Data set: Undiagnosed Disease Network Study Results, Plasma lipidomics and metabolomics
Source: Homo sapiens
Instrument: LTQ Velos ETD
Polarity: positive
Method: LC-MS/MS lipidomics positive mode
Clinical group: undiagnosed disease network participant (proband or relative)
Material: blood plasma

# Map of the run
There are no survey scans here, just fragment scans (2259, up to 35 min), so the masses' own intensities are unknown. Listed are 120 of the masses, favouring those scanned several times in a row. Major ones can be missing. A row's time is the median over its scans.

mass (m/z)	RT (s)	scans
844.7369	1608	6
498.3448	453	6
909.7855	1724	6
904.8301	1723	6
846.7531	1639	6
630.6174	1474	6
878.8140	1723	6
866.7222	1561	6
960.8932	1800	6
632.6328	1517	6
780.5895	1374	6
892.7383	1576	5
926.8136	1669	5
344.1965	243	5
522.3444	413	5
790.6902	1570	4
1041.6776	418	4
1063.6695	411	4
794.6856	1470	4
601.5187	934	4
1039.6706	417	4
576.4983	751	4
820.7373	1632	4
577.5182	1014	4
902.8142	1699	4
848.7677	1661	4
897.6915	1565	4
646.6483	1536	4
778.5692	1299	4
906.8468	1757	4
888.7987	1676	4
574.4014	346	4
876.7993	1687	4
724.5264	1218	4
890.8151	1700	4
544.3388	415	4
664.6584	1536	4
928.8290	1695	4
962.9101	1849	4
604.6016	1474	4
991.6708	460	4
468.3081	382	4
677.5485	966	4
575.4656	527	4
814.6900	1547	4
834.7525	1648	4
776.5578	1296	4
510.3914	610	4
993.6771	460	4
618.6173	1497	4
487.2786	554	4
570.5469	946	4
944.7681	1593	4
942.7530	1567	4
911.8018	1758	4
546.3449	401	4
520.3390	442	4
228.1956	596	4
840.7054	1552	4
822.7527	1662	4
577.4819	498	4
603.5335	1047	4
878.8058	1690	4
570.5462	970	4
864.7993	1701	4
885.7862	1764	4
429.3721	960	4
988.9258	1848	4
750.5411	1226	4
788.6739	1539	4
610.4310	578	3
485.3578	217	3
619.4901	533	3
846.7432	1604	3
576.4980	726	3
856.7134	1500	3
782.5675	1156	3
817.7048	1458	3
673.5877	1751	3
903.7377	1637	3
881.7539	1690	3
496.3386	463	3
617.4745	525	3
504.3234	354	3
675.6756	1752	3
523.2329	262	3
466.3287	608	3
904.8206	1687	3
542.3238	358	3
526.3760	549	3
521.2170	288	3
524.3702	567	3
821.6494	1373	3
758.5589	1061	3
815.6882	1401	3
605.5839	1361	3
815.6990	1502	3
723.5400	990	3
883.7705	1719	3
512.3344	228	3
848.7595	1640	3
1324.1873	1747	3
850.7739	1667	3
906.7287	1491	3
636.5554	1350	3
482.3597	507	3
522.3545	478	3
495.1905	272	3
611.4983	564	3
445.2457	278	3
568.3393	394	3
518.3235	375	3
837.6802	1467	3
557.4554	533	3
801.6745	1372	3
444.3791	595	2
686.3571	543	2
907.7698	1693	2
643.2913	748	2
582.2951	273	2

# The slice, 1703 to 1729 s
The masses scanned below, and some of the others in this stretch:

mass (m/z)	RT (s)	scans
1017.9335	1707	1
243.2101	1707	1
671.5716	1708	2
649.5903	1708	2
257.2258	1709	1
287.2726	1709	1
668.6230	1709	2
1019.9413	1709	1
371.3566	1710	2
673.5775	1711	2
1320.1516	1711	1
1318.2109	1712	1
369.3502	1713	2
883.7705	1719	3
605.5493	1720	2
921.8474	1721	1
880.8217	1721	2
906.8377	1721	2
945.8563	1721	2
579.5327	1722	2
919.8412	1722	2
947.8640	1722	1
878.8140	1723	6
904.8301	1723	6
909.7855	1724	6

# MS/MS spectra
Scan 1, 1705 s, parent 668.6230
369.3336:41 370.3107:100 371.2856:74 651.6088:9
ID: Best ion formula, uncertain: C45H80NO2+. What was isolated is the M+2 isotope of that ion.

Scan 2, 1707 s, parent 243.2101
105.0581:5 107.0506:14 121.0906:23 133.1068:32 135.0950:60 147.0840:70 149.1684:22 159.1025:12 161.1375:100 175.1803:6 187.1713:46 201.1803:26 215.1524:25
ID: Composition C18H27+; not identified further. A better scan would help confirm this. Much of the strong signal is not assigned to this ion.

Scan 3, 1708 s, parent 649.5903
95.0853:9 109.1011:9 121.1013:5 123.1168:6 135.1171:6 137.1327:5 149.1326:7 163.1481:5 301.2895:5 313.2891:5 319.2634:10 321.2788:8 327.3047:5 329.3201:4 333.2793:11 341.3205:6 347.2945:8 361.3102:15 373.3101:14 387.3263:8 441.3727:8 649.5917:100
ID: Best ion formula, uncertain: C45H77O2+.

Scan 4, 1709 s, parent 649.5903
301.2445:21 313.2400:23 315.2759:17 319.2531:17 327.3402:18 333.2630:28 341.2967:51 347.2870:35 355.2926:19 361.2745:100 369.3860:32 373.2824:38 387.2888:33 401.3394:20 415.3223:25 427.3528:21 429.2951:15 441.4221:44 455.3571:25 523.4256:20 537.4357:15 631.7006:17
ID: Best ion formula, uncertain: C45H77O2+. A better scan would help confirm this. Much of the strong signal is not assigned to this ion.

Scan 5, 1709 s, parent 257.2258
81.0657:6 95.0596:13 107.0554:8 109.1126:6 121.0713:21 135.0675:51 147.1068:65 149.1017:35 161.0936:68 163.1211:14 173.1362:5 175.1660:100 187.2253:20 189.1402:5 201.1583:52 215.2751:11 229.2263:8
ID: Composition C19H29+; not identified further. A better scan would help confirm this. Much of the strong signal is not assigned to this ion.

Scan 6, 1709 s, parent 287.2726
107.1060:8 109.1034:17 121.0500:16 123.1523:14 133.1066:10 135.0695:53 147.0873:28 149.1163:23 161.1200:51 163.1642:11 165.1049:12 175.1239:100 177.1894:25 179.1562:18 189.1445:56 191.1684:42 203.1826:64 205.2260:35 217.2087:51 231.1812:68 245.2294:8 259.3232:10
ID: Composition C21H35+; not identified further. A better scan would help confirm this. Much of the strong signal is not assigned to this ion.

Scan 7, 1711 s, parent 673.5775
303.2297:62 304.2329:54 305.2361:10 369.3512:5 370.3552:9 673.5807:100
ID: Best ion formula, uncertain: C45H76NaO2+. What was isolated is the M+2 isotope of that ion.

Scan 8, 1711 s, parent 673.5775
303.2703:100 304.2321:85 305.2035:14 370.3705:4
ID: Best ion formula, uncertain: C45H76NaO2+. What was isolated is the M+2 isotope of that ion.

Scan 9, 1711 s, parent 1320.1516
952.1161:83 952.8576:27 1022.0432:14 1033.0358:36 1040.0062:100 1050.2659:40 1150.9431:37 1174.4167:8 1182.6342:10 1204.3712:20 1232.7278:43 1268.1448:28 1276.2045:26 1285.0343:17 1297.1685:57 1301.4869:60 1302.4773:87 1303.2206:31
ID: Composition C90H152NaO4+; not identified further. This ion alone may not settle the call.

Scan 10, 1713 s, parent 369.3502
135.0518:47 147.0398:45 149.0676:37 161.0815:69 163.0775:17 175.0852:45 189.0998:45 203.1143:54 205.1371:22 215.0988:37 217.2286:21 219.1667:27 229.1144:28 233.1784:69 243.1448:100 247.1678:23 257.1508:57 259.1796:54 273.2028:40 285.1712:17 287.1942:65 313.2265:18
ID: Composition C27H45+; not identified further. A better scan would help confirm this. Much of the strong signal is not assigned to this ion.

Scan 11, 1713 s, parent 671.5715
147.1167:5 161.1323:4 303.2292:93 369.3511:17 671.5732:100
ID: Tentatively the lipid CE 18:2 (C45H76O2, [M+Na]+).

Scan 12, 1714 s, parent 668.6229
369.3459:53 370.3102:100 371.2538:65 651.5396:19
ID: Best ion formula, uncertain: C45H80NO2+. What was isolated is the M+2 isotope of that ion.

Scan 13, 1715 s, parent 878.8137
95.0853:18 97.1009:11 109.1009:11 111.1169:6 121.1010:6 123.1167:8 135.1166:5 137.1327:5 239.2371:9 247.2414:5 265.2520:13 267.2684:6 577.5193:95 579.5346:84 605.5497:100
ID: Peaks explained: 605.5497 C39H73O4+, 579.5346 C37H71O4+, 577.5193 C37H69O4+, 265.2520 C18H33O+, 97.1009 C7H13+, 95.0853 C7H11+. Level 3: TG 52:1 | C55H104O6 | [M+NH4]+. Sum composition; the individual chains are not resolved.

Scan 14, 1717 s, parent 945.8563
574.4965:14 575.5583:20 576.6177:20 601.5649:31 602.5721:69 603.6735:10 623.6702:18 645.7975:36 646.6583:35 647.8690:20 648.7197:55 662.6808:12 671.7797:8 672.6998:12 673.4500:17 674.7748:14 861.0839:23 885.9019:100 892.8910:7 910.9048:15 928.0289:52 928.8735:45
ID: Best ion formula, uncertain: C59H113N2O6+. This ion alone may not settle the call.

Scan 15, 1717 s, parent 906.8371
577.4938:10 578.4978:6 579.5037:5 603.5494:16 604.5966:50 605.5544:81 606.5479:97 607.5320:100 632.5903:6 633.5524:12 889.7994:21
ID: Composition C57H110NO6+; not identified further. What was isolated is the M+2 isotope of that ion.

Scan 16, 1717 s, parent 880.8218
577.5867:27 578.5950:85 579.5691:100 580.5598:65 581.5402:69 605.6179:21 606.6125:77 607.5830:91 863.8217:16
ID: Best ion formula, uncertain: C55H108NO6+. What was isolated is the M+2 isotope of that ion.

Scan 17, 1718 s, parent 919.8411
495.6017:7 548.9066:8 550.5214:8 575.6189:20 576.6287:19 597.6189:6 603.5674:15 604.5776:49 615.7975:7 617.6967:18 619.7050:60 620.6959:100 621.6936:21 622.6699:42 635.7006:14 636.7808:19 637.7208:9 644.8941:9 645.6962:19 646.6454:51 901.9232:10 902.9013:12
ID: Best ion formula, uncertain: C57H111N2O6+. This ion alone may not settle the call.

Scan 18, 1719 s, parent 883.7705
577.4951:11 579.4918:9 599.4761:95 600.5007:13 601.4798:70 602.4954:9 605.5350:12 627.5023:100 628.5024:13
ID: Appears at about the same time as scan 13, and together they fit one molecule, C55H104O6, as [M+NH4]+ there and [M+Na]+ here. The ion is then C55H104NaO6+.

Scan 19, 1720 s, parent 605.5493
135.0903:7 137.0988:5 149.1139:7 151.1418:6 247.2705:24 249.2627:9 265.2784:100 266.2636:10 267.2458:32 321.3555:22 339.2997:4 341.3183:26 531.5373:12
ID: Composition C39H73O4+; not identified further. A better scan would help confirm this.

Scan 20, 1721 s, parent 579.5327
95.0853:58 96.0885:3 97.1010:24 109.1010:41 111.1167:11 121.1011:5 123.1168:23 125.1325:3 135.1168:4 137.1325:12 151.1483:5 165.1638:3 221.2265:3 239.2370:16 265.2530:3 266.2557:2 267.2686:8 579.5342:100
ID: Best ion formula, uncertain: C37H71O4+.

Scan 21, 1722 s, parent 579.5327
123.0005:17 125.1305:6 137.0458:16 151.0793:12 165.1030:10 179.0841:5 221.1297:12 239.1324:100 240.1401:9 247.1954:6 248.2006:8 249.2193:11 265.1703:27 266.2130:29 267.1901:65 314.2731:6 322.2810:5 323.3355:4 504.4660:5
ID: Composition C37H71O4+; not identified further. A better scan would help confirm this.

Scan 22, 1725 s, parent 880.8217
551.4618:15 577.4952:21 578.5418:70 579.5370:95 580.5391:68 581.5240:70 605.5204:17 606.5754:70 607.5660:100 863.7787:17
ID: Composition C55H108NO6+; not identified further. What was isolated is the M+2 isotope of that ion.

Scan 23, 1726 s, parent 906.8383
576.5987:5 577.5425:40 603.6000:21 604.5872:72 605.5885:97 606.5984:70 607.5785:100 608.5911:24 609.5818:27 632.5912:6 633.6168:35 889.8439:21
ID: Best ion formula, uncertain: C57H110NO6+. What was isolated is the M+2 isotope of that ion.

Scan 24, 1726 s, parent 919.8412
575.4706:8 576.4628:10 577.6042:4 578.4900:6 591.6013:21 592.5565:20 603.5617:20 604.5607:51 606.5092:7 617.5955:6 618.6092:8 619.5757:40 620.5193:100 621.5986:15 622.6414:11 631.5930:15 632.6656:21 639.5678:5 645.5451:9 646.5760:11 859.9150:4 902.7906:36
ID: Best ion formula, uncertain: C57H111N2O6+. This ion alone may not settle the call.

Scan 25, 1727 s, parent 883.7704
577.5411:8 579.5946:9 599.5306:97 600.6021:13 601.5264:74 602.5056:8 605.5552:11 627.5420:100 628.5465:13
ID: This mass peaks at the same time as that of scan 13, and together they fit one molecule, C55H104O6, as [M+NH4]+ there and [M+Na]+ here. So this ion is probably C55H104NaO6+.

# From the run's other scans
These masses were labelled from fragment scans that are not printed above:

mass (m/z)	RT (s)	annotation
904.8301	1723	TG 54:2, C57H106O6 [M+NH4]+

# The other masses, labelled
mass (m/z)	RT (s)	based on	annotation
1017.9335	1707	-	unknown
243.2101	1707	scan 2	probably C18H27+ (the spectrum may be mixed)
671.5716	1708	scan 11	tentatively CE 18:2, C45H76O2 [M+Na]+
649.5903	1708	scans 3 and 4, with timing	probably [M+H]+ of the molecule that gives 671.5716 (tentatively CE 18:2)
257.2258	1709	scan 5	probably C19H29+ (the spectrum may be mixed)
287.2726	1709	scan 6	probably C21H35+ (the spectrum may be mixed)
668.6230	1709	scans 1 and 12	perhaps an isotope peak of C45H80NO2+
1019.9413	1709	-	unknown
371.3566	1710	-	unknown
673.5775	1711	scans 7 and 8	perhaps an isotope peak of C45H76NaO2+
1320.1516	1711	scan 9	probably C90H152NaO4+
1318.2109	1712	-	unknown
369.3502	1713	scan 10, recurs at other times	probably C27H45+ (the spectrum may be mixed) (perhaps background, or a peak's tail)
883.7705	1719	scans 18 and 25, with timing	probably [M+Na]+ of the molecule that gives 878.8140 (TG 52:1)
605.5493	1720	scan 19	probably C39H73O4+
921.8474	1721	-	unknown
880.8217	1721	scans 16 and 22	perhaps an isotope peak of C55H108NO6+
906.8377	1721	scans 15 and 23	perhaps an isotope peak of C57H110NO6+
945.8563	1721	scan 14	tentatively C59H113N2O6+
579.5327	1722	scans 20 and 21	tentatively C37H71O4+
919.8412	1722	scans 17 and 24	tentatively C57H111N2O6+
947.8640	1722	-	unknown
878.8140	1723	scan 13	TG 52:1, C55H104O6 [M+NH4]+
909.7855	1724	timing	probably [M+Na]+ of the molecule that gives 904.8301 (TG 54:2)

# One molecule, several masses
- At 1708 s, 2 masses probably come from one molecule, tentatively CE 18:2 (C45H76O2): 671.5716 [M+Na]+ and 649.5903 [M+H]+.
- At 1723 s, 2 masses probably come from one molecule, TG 52:1 (C55H104O6): 878.8140 [M+NH4]+ and 883.7705 [M+Na]+.
- At 1723 s, 2 masses probably come from one molecule, TG 54:2 (C57H106O6): 904.8301 [M+NH4]+ and 909.7855 [M+Na]+.